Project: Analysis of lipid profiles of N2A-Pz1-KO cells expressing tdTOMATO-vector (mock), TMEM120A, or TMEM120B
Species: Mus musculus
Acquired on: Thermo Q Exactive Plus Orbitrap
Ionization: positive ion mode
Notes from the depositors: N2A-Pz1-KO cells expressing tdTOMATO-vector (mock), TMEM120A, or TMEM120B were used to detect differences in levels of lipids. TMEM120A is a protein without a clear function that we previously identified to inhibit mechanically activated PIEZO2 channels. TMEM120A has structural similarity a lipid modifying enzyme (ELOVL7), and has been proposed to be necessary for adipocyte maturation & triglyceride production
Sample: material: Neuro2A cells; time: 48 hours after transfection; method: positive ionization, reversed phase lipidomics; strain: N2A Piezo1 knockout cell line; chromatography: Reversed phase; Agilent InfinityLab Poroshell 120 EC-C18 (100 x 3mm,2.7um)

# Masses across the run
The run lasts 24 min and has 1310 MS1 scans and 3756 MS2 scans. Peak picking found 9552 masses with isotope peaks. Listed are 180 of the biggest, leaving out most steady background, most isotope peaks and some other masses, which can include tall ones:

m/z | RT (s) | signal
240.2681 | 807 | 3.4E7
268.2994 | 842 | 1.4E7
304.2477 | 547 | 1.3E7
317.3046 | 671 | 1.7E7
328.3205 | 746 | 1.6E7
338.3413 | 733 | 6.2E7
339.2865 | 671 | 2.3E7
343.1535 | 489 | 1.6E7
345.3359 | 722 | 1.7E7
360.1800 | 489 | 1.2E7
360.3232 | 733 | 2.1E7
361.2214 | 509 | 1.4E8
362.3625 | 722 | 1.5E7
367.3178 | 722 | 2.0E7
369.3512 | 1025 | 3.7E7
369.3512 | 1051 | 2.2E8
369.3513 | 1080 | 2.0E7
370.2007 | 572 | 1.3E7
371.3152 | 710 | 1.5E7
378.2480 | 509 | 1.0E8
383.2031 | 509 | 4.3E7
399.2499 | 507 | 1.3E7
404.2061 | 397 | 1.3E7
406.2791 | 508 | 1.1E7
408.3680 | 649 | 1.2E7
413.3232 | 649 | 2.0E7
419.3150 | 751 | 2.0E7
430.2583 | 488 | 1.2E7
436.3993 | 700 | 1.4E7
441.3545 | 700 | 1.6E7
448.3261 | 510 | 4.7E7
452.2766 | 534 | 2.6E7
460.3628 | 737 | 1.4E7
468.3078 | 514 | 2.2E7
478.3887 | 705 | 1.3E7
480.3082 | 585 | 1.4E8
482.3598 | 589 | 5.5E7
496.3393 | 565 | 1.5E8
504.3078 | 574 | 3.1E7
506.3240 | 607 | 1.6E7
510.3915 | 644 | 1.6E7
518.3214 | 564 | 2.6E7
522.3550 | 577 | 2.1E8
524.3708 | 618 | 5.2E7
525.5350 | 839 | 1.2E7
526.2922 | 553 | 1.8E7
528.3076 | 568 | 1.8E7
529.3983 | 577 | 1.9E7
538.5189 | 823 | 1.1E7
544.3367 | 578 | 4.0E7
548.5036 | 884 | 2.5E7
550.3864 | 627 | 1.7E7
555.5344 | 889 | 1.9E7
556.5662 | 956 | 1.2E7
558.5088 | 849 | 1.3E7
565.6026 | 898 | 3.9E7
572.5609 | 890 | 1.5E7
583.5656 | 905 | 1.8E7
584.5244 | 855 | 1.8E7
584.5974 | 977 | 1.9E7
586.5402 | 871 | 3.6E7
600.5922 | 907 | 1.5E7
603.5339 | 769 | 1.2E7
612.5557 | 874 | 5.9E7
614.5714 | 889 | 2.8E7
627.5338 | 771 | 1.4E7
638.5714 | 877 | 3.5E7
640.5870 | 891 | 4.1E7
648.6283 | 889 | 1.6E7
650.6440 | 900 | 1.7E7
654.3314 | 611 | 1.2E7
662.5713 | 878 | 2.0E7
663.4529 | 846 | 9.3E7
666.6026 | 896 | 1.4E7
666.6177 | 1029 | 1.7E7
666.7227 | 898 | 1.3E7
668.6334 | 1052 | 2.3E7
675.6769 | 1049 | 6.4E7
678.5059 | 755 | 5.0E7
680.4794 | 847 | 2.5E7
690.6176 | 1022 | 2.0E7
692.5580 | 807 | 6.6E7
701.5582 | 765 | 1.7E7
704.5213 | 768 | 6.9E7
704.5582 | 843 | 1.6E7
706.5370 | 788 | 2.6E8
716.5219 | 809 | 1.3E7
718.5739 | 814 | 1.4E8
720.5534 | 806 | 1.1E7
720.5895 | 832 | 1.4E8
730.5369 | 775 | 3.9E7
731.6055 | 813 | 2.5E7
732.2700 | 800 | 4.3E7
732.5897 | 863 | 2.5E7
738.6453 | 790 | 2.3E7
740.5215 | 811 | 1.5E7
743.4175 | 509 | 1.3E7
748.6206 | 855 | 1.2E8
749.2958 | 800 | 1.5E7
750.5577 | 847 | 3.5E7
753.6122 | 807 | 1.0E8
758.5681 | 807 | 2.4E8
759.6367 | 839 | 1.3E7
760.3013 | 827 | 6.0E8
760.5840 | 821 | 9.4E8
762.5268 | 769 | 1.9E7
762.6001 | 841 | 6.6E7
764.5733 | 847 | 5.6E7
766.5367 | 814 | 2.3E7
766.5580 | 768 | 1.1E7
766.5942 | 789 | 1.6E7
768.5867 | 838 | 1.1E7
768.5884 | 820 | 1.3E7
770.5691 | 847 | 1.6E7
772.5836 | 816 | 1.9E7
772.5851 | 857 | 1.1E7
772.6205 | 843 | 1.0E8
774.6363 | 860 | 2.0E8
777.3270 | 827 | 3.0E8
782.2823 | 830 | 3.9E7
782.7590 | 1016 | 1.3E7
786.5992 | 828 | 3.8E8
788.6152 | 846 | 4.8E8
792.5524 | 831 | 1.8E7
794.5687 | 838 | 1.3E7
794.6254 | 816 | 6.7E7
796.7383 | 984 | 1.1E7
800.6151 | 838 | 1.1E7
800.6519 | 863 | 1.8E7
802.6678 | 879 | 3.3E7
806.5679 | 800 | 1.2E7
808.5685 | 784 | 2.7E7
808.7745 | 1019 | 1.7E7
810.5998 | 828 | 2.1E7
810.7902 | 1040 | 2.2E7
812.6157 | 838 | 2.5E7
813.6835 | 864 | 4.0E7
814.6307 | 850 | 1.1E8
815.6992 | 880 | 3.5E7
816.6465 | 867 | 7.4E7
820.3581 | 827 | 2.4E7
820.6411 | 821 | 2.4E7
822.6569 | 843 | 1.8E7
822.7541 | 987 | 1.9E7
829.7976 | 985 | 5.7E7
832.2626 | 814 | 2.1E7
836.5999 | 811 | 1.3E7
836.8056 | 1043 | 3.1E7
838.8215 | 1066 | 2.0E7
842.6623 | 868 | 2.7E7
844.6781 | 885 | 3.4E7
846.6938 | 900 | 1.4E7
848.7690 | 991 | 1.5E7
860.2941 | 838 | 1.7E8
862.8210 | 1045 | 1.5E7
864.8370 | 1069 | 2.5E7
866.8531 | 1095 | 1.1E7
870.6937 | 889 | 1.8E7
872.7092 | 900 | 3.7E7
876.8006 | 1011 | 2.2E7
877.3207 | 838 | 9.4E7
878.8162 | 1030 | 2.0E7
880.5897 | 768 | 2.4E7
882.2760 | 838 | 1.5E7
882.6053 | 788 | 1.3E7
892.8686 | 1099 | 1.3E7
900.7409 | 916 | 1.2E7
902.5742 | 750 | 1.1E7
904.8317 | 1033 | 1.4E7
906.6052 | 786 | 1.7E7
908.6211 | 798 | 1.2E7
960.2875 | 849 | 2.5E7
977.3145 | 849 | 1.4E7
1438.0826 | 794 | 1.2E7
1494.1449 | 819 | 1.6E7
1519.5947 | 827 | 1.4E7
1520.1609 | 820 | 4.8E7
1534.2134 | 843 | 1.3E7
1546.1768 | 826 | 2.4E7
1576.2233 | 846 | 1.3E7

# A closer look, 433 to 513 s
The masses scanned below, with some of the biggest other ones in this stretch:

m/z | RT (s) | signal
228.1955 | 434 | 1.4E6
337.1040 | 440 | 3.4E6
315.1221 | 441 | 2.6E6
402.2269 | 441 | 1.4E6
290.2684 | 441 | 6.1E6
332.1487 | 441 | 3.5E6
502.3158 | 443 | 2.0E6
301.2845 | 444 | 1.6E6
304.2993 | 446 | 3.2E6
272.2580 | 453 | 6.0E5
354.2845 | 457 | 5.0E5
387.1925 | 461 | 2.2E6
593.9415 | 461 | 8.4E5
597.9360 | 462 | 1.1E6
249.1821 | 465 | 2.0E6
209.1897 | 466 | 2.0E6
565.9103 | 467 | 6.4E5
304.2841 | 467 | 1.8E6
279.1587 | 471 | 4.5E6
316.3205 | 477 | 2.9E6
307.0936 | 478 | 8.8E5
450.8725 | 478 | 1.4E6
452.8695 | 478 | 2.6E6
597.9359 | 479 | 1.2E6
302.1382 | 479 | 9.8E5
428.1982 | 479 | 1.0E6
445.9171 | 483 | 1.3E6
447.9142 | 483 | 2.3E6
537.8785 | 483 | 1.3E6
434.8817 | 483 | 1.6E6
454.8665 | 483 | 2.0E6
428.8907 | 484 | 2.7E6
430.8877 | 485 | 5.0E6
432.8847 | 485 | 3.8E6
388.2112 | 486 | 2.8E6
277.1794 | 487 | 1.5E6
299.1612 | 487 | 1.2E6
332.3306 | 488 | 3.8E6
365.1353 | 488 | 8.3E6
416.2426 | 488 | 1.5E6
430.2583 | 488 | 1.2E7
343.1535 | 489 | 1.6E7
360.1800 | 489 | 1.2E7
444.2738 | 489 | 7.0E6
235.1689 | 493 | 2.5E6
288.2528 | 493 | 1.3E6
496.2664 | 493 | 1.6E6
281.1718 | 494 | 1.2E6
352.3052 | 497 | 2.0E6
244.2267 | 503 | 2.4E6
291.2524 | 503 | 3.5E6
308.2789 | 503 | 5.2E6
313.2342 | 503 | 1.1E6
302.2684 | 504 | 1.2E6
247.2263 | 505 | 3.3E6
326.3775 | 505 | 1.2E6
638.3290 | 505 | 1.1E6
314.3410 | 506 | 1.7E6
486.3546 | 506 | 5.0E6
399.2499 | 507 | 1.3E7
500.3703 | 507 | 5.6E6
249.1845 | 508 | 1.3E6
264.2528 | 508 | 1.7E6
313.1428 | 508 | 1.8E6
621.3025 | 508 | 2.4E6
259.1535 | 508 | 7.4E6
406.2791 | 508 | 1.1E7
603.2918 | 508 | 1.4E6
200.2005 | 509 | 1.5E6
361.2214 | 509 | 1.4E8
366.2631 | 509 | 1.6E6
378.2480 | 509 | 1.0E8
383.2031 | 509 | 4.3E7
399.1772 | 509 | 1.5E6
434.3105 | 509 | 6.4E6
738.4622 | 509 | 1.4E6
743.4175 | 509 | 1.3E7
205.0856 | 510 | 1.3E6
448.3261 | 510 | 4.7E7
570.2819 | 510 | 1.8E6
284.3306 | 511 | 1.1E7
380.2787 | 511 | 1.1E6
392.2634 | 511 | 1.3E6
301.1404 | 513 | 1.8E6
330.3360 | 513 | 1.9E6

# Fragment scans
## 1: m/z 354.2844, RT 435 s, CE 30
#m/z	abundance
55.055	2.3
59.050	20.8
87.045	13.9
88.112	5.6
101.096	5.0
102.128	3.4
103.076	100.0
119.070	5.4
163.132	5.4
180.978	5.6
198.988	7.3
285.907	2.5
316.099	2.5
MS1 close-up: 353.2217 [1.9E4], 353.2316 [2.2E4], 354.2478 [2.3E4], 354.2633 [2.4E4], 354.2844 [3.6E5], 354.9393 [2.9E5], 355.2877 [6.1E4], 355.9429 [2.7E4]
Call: Likely formula C17H36O6 ([M+NH4]+, ion C17H40NO6+). (p = 0.93). Class: Organooxygen compounds.
Peaks: 59.050: C3H7O+ | 87.045: C4H7O2+ | 101.096: C6H13O+ | 103.076: C5H11O2+ | 119.070: C5H11O3+ | 163.132: C8H19O3+
Possible structures for C17H36O6 [M+NH4]+ (probability): CCCCOCCOCCOCOCCOCCOCCCC: 0.42 | other: 0.58

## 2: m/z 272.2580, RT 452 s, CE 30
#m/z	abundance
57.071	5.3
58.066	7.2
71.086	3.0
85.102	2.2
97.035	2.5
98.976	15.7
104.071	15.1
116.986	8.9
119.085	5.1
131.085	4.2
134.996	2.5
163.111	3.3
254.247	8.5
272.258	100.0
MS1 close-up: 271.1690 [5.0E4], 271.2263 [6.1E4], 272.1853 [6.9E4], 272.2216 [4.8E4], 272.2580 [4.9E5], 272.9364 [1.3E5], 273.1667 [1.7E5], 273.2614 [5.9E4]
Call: Ion formula C16H34NO2+; adduct and structure open.

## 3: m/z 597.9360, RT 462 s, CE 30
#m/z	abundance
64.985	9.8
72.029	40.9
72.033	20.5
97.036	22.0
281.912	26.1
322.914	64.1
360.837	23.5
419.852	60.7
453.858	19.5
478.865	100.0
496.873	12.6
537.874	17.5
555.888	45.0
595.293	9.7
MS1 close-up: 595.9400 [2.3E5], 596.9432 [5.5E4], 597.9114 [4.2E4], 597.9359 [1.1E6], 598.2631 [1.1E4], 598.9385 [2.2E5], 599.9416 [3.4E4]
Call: Likely inorganic or metal-containing ion. (p = 0.80)

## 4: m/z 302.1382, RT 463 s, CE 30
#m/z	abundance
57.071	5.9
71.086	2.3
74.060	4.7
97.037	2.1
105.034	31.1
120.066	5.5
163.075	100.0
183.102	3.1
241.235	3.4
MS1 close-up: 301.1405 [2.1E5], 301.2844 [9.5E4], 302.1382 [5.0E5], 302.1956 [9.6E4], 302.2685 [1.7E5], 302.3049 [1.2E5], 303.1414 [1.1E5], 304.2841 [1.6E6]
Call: [M+NH4]+ of C17H16O4, probably CC(COC(=O)c1ccccc1)OC(=O)c1ccccc1. (p = 0.79). Class: Benzene and substituted derivatives.
Peaks: 57.071: C4H9+ | 105.034: C7H5O+ benzoyl | 163.075: C10H11O2+
Possible structures for C17H16O4 [M+NH4]+ (probability): CC(COC(=O)c1ccccc1)OC(=O)c1ccccc1: 0.79 | other: 0.21

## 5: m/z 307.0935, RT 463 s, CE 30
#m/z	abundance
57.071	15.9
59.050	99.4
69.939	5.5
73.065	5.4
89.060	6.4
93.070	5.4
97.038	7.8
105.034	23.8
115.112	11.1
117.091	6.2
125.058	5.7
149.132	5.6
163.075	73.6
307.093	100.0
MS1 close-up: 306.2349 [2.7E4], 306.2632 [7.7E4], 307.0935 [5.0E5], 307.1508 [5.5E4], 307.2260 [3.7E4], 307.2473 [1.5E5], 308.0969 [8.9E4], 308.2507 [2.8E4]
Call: Appears at about the same time as scan 4, and the two masses fit one molecule, C17H16O4, as [M+NH4]+ there and [M+Na]+ here. [M+Na]+ of C17H16O4, probably CC(COC(=O)c1ccccc1)OC(=O)c1ccccc1. (p = 0.74). Class: Benzene and substituted derivatives. Another ion of the same compound would help confirm this.
Peaks: 57.071: C4H9+ | 59.050: C3H7O+ | 73.065: C4H9O+ | 93.070: C7H9+ | 105.034: C7H5O+ benzoyl | 125.058: C5H10NaO2+ | 163.075: C10H11O2+ | 307.093: precursor

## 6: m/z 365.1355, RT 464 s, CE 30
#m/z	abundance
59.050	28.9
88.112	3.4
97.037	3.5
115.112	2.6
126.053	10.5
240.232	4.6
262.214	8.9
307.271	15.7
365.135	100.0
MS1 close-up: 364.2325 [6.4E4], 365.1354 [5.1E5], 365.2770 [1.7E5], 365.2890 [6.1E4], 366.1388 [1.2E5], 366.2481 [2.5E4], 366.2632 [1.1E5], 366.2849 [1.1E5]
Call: Ion formula probably C20H22NaO5+. Another ion of the same compound would help confirm this.

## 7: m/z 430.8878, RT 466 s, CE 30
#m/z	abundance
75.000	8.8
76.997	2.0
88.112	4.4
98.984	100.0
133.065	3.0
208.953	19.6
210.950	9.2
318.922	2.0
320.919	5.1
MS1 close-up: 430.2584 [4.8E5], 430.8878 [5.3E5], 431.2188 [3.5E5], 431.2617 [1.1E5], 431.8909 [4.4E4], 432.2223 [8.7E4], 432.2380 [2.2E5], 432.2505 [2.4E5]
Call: [M+H]+ of C9H15Cl6O4P, probably Tris(1,3-dichloro-2-propyl) phosphate, O=P(OC(CCl)CCl)(OC(CCl)CCl)OC(CCl)CCl. (p = 0.74) Class: Organic phosphoric acids and derivatives. What was isolated is the M+2 isotope of that ion.

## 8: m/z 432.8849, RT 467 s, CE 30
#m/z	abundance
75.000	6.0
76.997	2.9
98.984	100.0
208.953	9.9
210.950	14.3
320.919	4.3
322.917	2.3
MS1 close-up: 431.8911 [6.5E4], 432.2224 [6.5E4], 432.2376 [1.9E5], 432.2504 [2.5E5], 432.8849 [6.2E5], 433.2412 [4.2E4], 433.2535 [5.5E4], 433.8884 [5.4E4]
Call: Likely inorganic or metal-containing ion. (p = 0.80)

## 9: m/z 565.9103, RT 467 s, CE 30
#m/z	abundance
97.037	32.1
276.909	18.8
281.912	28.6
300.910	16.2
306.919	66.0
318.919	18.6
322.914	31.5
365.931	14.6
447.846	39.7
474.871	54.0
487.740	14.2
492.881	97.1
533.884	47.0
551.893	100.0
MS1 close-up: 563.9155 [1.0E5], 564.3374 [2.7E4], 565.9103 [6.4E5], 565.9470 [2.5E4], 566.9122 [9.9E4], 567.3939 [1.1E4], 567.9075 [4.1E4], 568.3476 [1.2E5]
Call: Likely inorganic or metal-containing ion. (p = 0.80)

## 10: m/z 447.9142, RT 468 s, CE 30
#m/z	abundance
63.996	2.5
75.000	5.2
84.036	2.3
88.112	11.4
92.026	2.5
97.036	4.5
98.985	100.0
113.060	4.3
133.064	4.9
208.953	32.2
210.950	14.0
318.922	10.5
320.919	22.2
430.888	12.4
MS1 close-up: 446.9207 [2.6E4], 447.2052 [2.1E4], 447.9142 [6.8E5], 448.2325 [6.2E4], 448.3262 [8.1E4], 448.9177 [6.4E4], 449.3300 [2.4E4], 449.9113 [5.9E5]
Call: Ion formula probably C9H19Cl6NO4P+. What was isolated is the M+2 isotope of that ion.

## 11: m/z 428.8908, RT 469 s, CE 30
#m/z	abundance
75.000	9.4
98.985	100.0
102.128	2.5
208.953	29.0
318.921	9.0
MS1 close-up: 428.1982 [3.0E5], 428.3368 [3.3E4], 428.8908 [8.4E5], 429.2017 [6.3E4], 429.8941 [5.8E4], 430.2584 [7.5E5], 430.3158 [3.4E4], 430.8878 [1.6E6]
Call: [M+H]+ of C9H15Cl6O4P, probably Tris(1,3-dichloro-2-propyl) phosphate, O=P(OC(CCl)CCl)(OC(CCl)CCl)OC(CCl)CCl. (p = 0.79). Class: Organic phosphoric acids and derivatives.
Peaks: 208.953: C3H8Cl2O4P+
Possible structures for C9H15Cl6O4P [M+H]+ (probability): Tris(1,3-dichloro-2-propyl) phosphate, O=P(OC(CCl)CCl)(OC(CCl)CCl)OC(CCl)CCl: 0.79 | other: 0.21

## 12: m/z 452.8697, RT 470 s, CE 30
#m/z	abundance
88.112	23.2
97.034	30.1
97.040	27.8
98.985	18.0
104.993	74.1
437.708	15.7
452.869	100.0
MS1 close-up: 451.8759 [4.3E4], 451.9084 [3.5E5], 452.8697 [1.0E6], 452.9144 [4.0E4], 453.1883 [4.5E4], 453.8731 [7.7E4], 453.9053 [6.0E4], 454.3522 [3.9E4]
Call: By mass alone: 97.040 C4H5N2O+, 88.112 C5H14N+.

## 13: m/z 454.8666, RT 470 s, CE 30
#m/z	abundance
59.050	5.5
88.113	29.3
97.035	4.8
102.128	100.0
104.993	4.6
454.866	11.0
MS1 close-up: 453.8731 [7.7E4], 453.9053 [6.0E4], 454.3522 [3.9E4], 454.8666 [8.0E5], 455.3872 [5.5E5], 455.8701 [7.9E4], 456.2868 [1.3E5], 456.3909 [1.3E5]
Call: By mass alone: 102.128 C6H16N+, 88.113 C5H14N+, 59.050 C3H7O+.

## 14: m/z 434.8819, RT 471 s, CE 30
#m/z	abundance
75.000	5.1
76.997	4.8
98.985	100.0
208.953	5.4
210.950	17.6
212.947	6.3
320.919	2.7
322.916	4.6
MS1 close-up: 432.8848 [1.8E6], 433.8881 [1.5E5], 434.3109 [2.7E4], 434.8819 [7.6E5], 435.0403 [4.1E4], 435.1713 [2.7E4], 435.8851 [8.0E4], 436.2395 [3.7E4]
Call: Likely inorganic or metal-containing ion. (p = 0.80)

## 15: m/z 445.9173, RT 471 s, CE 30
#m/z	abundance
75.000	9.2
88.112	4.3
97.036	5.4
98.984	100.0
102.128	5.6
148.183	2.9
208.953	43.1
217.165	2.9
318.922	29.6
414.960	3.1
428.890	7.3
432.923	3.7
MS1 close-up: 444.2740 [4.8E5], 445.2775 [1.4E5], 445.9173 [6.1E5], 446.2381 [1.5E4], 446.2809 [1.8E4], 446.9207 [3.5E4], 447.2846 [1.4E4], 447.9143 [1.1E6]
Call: Elutes with scan 11, and the two masses fit one molecule, C9H15Cl6O4P, as [M+H]+ there and [M+NH4]+ here. [M+NH4]+ of C9H15Cl6O4P, probably Tris(1,3-dichloro-2-propyl) phosphate, O=P(OC(CCl)CCl)(OC(CCl)CCl)OC(CCl)CCl. (p = 0.73). Class: Organic phosphoric acids and derivatives.
Possible structures for C9H15Cl6O4P [M+NH4]+ (probability): Tris(1,3-dichloro-2-propyl) phosphate, O=P(OC(CCl)CCl)(OC(CCl)CCl)OC(CCl)CCl: 0.73 | tris(2,3-dichloropropyl) phosphate, O=P(OCC(Cl)CCl)(OCC(Cl)CCl)OCC(Cl)CCl: 0.07 | tris(1,1-dichloropropan-2-yl) phosphate, CC(OP(=O)(OC(C)C(Cl)Cl)OC(C)C(Cl)Cl)C(Cl)Cl: 0.03 | other: 0.17

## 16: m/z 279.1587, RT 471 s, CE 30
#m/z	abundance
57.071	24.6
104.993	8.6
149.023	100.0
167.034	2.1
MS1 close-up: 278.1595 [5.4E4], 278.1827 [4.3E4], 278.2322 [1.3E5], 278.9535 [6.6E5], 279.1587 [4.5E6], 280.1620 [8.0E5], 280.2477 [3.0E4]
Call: Tentatively Dibutyl phthalate, CCCCOC(=O)c1ccccc1C(=O)OCCCC or a related isomer (C16H22O4, [M+H]+). (p = 0.52). Class: Benzene and substituted derivatives.
Peaks: 57.071: C4H9+ | 149.023: C8H5O3+

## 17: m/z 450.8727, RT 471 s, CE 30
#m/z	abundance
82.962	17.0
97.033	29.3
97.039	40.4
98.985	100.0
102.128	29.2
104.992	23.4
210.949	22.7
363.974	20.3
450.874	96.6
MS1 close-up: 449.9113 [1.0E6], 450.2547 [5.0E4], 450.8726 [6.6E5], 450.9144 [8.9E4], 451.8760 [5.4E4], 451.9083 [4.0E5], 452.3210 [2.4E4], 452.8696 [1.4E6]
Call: Elutes with scan 11, and together they fit one molecule, C9H15Cl6O4P, as [M+H]+ there and [M+Na]+ here. The ion is then C9H15Cl6NaO4P+.

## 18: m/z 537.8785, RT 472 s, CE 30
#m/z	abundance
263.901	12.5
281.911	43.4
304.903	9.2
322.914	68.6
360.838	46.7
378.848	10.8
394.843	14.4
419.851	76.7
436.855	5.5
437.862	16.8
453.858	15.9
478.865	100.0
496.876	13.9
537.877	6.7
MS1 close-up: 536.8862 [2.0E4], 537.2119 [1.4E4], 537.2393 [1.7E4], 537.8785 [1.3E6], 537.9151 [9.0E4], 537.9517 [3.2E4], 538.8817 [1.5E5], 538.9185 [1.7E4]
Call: Likely inorganic or metal-containing ion. (p = 0.80)

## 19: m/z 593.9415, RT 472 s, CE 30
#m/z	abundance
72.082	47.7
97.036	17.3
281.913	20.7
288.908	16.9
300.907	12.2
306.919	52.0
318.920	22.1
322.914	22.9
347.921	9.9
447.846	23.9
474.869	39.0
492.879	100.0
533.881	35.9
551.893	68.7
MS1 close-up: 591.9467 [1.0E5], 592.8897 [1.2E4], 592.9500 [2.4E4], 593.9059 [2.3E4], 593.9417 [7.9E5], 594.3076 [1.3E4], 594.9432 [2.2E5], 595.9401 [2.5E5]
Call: Likely inorganic or metal-containing ion. (p = 0.80)

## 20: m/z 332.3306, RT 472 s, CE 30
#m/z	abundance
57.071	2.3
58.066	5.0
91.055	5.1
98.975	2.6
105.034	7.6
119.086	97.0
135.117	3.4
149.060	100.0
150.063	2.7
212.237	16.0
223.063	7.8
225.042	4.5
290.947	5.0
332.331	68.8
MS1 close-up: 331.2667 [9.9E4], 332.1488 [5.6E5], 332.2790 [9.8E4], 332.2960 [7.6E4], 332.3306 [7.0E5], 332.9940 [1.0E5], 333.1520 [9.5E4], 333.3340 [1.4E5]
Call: Ion formula C23H42N+; adduct and structure open. The spectrum may be mixed.

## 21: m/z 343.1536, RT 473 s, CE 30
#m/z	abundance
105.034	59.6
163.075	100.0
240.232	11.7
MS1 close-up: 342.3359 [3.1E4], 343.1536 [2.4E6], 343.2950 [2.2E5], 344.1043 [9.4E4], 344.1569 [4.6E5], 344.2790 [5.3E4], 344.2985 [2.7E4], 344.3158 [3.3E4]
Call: Appears at about the same time as scan 6, and together they fit one molecule, C20H22O5, as [M+Na]+ there and [M+H]+ here. Likely Di(propylene glycol) dibenzoate, CC(COCC(C)OC(=O)c1ccccc1)OC(=O)c1ccccc1 or a close isomer (C20H22O5, [M+H]+). (p = 0.83). Class: Benzene and substituted derivatives.
Peaks: 105.034: C7H5O+ | 163.075: C10H11O2+
Possible structures for C20H22O5 [M+H]+ (probability): Di(propylene glycol) dibenzoate, CC(COCC(C)OC(=O)c1ccccc1)OC(=O)c1ccccc1: 0.30 | 2-(2-benzoyloxypropoxy)propyl benzoate, CC(COC(=O)c1ccccc1)OCC(C)OC(=O)c1ccccc1: 0.11 | 3-(3-benzoyloxypropoxy)propyl benzoate, O=C(OCCCOCCCOC(=O)c1ccccc1)c1ccccc1: 0.10 | 2-(1-benzoyloxypropan-2-yloxy)propyl benzoate, CC(COC(=O)c1ccccc1)OC(C)COC(=O)c1ccccc1: 0.09 | other: 0.40

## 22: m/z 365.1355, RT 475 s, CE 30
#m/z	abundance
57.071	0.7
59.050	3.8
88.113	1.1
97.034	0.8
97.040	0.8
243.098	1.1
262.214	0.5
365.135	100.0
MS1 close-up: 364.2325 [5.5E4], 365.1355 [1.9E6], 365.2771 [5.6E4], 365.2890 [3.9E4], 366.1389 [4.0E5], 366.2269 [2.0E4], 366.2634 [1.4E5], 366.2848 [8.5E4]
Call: Elutes with scan 21, and together they fit one molecule, C20H22O5, as [M+H]+ there and [M+Na]+ here. Tentatively Di(propylene glycol) dibenzoate, CC(COCC(C)OC(=O)c1ccccc1)OC(=O)c1ccccc1 or a related isomer (C20H22O5, [M+Na]+). Another ion of the same compound would help confirm this. (p = 0.63).
Peaks: 57.071: C4H9+ | 59.050: C3H7O+ | 365.135: precursor

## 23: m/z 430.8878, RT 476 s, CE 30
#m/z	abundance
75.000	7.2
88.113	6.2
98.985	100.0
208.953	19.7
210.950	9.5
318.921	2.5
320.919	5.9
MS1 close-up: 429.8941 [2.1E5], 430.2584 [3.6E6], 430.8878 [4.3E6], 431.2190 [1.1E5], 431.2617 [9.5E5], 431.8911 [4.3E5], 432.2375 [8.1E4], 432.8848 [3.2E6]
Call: Ion formula C9H16Cl6O4P+; adduct and structure open. What was isolated is the M+2 isotope of that ion.

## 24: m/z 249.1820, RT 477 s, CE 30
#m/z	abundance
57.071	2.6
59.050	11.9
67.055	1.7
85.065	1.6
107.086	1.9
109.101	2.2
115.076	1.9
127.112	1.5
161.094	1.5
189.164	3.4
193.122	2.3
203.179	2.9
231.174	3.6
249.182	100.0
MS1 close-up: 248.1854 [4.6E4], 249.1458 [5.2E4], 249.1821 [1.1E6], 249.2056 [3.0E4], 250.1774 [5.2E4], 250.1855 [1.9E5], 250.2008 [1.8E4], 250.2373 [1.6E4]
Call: Ion formula probably C14H26NaO2+. Another ion of the same compound would help confirm this. (p = 0.79).
Peaks: 57.071: C4H9+ | 59.050: C3H7O+ | 67.055: C5H7+ | 85.065: C5H9O+ | 107.086: C8H11+ | 109.101: C8H13+ | 115.076: C6H11O2+ | 127.112: C8H15O+ | 161.094: C9H14NaO+ (loss of C5H12O) | 189.164: C14H21+ | 249.182: precursor

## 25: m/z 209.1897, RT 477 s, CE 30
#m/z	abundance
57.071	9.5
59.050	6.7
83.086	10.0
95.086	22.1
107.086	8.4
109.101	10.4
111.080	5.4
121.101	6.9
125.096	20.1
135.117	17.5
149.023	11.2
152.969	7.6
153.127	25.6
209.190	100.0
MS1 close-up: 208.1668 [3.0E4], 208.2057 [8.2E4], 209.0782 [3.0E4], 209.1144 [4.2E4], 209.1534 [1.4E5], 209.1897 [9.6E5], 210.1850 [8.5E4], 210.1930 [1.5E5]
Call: Ion formula C14H25O+; adduct and structure open. (p = 1.00).
Peaks: 57.071: C4H9+ | 59.050: C3H7O+ | 83.086: C6H11+ | 95.086: C7H11+ | 107.086: C8H11+ | 109.101: C8H13+ | 111.080: C7H11O+ (loss of C7H14) | 121.101: C9H13+ (loss of C5H12O) | 125.096: C8H13O+ (loss of C6H12) | 135.117: C10H15+ (loss of C4H10O) | 153.127: C10H17O+ (loss of C4H8) | 209.190: precursor

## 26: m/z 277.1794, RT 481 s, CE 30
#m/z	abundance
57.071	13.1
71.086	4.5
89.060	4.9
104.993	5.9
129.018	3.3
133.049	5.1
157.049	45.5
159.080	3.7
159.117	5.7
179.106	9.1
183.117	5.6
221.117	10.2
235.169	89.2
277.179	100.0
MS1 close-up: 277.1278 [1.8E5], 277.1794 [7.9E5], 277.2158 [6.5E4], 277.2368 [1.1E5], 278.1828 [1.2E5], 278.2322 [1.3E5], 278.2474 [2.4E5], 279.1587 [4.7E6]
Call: Ion formula C17H25O3+; adduct and structure open. This scan alone may not settle the call.

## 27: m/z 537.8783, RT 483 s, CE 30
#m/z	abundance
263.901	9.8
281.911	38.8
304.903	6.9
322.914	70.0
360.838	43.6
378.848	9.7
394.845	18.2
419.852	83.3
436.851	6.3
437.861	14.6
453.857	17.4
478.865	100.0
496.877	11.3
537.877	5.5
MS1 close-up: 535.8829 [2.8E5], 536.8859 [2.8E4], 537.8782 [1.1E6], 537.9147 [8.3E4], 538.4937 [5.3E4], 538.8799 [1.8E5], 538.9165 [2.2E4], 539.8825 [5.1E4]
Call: Likely inorganic or metal-containing ion. (p = 0.80)

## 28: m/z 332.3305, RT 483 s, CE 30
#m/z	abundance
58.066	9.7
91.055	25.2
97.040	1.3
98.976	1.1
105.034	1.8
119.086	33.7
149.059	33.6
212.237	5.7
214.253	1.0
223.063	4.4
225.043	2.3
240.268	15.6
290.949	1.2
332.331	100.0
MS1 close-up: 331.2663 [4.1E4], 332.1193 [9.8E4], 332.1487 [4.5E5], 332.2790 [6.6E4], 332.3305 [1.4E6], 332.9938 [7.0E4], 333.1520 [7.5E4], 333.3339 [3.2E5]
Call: Likely Benzyl-dimethyl-tetradecylammonium, CCCCCCCCCCCCCC[N+](C)(C)Cc1ccccc1 or a close isomer (C23H42N, [M]+). (p = 0.78). Class: Benzene and substituted derivatives.
Peaks: 58.066: C3H8N+ | 91.055: C7H7+ | 119.086: C9H11+ | 212.237: C14H30N+ | 332.331: precursor

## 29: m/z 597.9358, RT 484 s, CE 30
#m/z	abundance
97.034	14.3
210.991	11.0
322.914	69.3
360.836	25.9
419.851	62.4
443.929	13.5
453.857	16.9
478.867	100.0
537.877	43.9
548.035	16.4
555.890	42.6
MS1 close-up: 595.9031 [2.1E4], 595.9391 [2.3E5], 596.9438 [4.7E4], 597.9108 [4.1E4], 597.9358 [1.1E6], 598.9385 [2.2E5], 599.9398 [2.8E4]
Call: Likely inorganic or metal-containing ion. (p = 0.80)

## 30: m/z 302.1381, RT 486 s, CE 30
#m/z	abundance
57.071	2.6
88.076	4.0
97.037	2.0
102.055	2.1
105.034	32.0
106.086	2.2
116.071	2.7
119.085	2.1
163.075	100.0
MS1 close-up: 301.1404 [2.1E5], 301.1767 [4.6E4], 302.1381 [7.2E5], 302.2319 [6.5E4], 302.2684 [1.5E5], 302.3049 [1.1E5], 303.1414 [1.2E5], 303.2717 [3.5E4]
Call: [M+NH4]+ of C17H16O4, probably CC(COC(=O)c1ccccc1)OC(=O)c1ccccc1. (p = 0.79). Class: Benzene and substituted derivatives.
Peaks: 105.034: C7H5O+ benzoyl | 163.075: C10H11O2+
Possible structures for C17H16O4 [M+NH4]+ (probability): CC(COC(=O)c1ccccc1)OC(=O)c1ccccc1: 0.79 | other: 0.21

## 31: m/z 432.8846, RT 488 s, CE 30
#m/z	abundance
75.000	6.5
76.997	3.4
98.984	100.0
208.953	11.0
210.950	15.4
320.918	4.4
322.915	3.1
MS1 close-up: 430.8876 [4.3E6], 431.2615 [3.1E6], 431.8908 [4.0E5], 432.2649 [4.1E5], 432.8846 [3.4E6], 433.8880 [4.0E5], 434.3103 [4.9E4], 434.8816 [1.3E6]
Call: Likely inorganic or metal-containing ion. (p = 0.80)

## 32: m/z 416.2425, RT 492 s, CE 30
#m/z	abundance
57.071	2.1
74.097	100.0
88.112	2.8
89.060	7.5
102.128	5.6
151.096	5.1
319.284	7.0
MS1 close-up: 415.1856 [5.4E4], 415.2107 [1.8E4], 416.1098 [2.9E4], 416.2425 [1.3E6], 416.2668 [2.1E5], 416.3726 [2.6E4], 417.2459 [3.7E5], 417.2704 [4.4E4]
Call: Ion formula probably C24H34NO5+. This spectrum alone may not be enough to confirm it. (p = 0.52).
Peaks: 74.097: C4H12N+ | 102.128: C6H16N+ | 151.096: C6H15O4+

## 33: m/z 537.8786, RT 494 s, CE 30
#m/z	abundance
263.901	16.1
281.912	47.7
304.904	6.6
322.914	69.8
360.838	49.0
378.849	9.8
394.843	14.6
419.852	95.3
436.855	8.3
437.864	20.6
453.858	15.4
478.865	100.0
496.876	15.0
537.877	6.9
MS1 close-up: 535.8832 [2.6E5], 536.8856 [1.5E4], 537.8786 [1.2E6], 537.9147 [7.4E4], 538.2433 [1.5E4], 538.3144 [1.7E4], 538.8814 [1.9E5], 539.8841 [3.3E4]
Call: Likely inorganic or metal-containing ion. (p = 0.80)

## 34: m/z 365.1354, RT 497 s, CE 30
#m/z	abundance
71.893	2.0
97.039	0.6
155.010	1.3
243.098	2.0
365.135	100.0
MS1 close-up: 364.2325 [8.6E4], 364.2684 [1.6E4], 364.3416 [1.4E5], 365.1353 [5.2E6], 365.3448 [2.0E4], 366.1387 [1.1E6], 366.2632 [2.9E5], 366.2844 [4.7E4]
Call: This mass peaks at the same time as that of scan 21, and together they fit one molecule, C20H22O5, as [M+H]+ there and [M+Na]+ here. So this ion is probably C20H22NaO5+.

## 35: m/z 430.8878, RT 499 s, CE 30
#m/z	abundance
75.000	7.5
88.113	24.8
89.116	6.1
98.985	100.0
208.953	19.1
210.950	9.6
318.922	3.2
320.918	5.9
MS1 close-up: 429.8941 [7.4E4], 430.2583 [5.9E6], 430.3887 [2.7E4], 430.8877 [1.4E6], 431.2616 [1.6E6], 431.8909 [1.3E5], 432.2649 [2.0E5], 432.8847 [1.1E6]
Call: Likely inorganic or metal-containing ion. (p = 0.80) The spectrum may be mixed.

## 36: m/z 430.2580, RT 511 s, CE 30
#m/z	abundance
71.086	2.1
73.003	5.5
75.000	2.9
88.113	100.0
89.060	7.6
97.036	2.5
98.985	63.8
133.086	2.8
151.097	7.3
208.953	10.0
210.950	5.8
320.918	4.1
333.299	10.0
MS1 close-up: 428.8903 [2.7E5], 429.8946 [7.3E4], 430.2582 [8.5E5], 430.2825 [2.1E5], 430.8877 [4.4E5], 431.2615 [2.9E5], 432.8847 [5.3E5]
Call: Ion formula probably C25H36NO5+. This spectrum alone may not be enough to confirm it. (p = 0.76).
Peaks: 88.113: C5H14N+ | 151.097: C6H15O4+

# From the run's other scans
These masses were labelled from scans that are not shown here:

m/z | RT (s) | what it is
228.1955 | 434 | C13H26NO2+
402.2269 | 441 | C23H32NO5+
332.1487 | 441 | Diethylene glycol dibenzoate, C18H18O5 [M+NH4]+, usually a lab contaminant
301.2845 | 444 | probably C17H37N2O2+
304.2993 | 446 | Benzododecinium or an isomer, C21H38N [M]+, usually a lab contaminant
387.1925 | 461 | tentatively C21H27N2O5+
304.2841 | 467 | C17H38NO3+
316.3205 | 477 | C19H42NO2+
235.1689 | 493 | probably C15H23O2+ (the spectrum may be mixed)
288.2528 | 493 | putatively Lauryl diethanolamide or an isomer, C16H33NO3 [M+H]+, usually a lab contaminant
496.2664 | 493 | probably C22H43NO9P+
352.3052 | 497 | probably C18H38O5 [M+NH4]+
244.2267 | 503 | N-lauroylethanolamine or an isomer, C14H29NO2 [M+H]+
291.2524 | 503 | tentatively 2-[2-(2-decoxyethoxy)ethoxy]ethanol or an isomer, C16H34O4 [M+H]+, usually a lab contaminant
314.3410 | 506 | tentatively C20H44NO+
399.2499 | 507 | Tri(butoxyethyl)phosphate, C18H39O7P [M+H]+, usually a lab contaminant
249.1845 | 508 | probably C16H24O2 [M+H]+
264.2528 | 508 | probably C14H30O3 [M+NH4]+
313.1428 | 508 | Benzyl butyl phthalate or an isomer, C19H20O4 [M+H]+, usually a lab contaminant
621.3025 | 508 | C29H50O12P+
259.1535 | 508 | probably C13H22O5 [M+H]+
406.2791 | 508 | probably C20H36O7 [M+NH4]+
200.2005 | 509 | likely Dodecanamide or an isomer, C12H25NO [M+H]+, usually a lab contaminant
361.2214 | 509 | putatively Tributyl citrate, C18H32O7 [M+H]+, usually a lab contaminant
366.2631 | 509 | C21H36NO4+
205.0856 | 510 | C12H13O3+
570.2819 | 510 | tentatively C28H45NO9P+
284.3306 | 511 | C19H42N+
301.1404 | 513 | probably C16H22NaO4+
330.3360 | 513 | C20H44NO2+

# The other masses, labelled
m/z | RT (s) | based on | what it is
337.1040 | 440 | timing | probably [M+Na]+ of the molecule that gives 332.1487 (Diethylene glycol dibenzoate), usually a lab contaminant
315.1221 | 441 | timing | probably [M+H]+ of the molecule that gives 332.1487 (Diethylene glycol dibenzoate), usually a lab contaminant
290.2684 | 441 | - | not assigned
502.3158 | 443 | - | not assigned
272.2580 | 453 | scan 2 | probably C16H34NO2+
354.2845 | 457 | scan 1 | probably C17H36O6 [M+NH4]+
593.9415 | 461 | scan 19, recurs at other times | probably an inorganic or metal-containing ion (perhaps background, or a peak's tail)
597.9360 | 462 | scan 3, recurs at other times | probably an inorganic or metal-containing ion (perhaps background, or a peak's tail)
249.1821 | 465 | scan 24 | tentatively C14H26NaO2+
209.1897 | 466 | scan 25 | C14H25O+
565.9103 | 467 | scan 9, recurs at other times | probably an inorganic or metal-containing ion (perhaps background, or a peak's tail)
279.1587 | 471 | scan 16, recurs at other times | tentatively Dibutyl phthalate or an isomer, C16H22O4 [M+H]+, usually a lab contaminant (perhaps background, or a peak's tail)
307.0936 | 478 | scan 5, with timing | probably [M+Na]+ of the molecule that gives 302.1382 (likely CC(COC(=O)c1ccccc1)OC(=O)c1ccccc1), usually a lab contaminant
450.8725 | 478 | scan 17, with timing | probably [M+Na]+ of the molecule that gives 428.8907 (likely Tris(1,3-dichloro-2-propyl) phosphate), usually a lab contaminant
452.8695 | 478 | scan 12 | not assigned
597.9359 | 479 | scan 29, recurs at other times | probably an inorganic or metal-containing ion (perhaps background, or a peak's tail)
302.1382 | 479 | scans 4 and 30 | likely CC(COC(=O)c1ccccc1)OC(=O)c1ccccc1, C17H16O4 [M+NH4]+, usually a lab contaminant
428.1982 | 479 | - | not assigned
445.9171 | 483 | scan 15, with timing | probably [M+NH4]+ of the molecule that gives 428.8907 (likely Tris(1,3-dichloro-2-propyl) phosphate), usually a lab contaminant
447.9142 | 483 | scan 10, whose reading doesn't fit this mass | not assigned
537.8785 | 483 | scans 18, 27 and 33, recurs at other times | probably an inorganic or metal-containing ion (perhaps background, or a peak's tail)
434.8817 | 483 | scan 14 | probably an inorganic or metal-containing ion
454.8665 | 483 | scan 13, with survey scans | probably an isotope peak of 452.8695
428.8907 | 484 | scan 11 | likely Tris(1,3-dichloro-2-propyl) phosphate, C9H15Cl6O4P [M+H]+, usually a lab contaminant
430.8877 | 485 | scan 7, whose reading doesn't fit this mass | not assigned
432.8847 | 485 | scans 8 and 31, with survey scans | probably an isotope peak of 430.8877
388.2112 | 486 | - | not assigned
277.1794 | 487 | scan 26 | probably C17H25O3+
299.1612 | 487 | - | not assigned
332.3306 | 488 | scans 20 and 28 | likely Benzyl-dimethyl-tetradecylammonium or an isomer, C23H42N [M]+, usually a lab contaminant
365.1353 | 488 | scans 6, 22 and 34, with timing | probably [M+Na]+ of the molecule that gives 343.1535 (likely Di(propylene glycol) dibenzoate or an isomer), usually a lab contaminant
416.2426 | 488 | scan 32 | tentatively C24H34NO5+
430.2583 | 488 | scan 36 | tentatively C25H36NO5+
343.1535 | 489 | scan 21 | likely Di(propylene glycol) dibenzoate or an isomer, C20H22O5 [M+H]+, usually a lab contaminant
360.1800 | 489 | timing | probably [M+NH4]+ of the molecule that gives 343.1535 (likely Di(propylene glycol) dibenzoate or an isomer), usually a lab contaminant
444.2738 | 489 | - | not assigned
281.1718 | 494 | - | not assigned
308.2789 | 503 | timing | probably [M+NH4]+ of the molecule that gives 291.2524 (tentatively 2-[2-(2-decoxyethoxy)ethoxy]ethanol or an isomer), usually a lab contaminant
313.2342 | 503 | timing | probably [M+Na]+ of the molecule that gives 291.2524 (tentatively 2-[2-(2-decoxyethoxy)ethoxy]ethanol or an isomer), usually a lab contaminant
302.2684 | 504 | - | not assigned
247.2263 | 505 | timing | probably [M+H]+ of the molecule that gives 264.2528 (C14H30O3)
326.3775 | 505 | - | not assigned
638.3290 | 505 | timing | probably [M+NH4]+ of the molecule that gives 621.3025 (C29H49O12P)
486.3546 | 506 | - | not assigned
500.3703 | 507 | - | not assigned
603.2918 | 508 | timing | probably [M+H-H2O]+ of the molecule that gives 621.3025 (C29H49O12P)
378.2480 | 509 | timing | probably [M+NH4]+ of the molecule that gives 361.2214 (putatively Tributyl citrate), usually a lab contaminant
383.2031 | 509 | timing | probably [M+Na]+ of the molecule that gives 361.2214 (putatively Tributyl citrate), usually a lab contaminant
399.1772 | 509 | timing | probably [M+K]+ of the molecule that gives 361.2214 (putatively Tributyl citrate), usually a lab contaminant
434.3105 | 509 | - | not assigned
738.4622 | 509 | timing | probably [2M+NH4]+ of the molecule that gives 361.2214 (putatively Tributyl citrate), usually a lab contaminant
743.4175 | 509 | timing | probably [2M+Na]+ of the molecule that gives 361.2214 (putatively Tributyl citrate), usually a lab contaminant
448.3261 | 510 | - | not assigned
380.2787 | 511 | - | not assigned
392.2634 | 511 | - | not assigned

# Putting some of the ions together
- At 441 s, 3 masses probably come from one molecule, Diethylene glycol dibenzoate (C18H18O5), usually a lab contaminant: 332.1487 [M+NH4]+, 315.1221 [M+H]+ and 337.1040 [M+Na]+.
- At 479 s, 2 masses probably come from one molecule, likely CC(COC(=O)c1ccccc1)OC(=O)c1ccccc1 (C17H16O4), usually a lab contaminant: 302.1382 [M+NH4]+ and 307.0936 [M+Na]+.
- At 484 s, 3 masses probably come from one molecule, likely Tris(1,3-dichloro-2-propyl) phosphate (C9H15Cl6O4P), usually a lab contaminant: 428.8907 [M+H]+, 450.8725 [M+Na]+ and 445.9171 [M+NH4]+.
- At 489 s, 3 masses probably come from one molecule, likely Di(propylene glycol) dibenzoate or an isomer (C20H22O5), usually a lab contaminant: 343.1535 [M+H]+, 365.1353 [M+Na]+ and 360.1800 [M+NH4]+.
- At 503 s, 3 masses probably come from one molecule, tentatively 2-[2-(2-decoxyethoxy)ethoxy]ethanol or an isomer (C16H34O4), usually a lab contaminant: 291.2524 [M+H]+, 313.2342 [M+Na]+ and 308.2789 [M+NH4]+.
- At 508 s, 2 masses probably come from one molecule, C14H30O3: 264.2528 [M+NH4]+ and 247.2263 [M+H]+.
- At 508 s, 3 masses probably come from one molecule, C29H49O12P: 621.3025 [M+H]+, 638.3290 [M+NH4]+ and 603.2918 [M+H-H2O]+.
- At 509 s, 6 masses probably come from one molecule, putatively Tributyl citrate (C18H32O7), usually a lab contaminant: 361.2214 [M+H]+, 383.2031 [M+Na]+, 378.2480 [M+NH4]+, 399.1772 [M+K]+, 743.4175 [2M+Na]+ and 738.4622 [2M+NH4]+.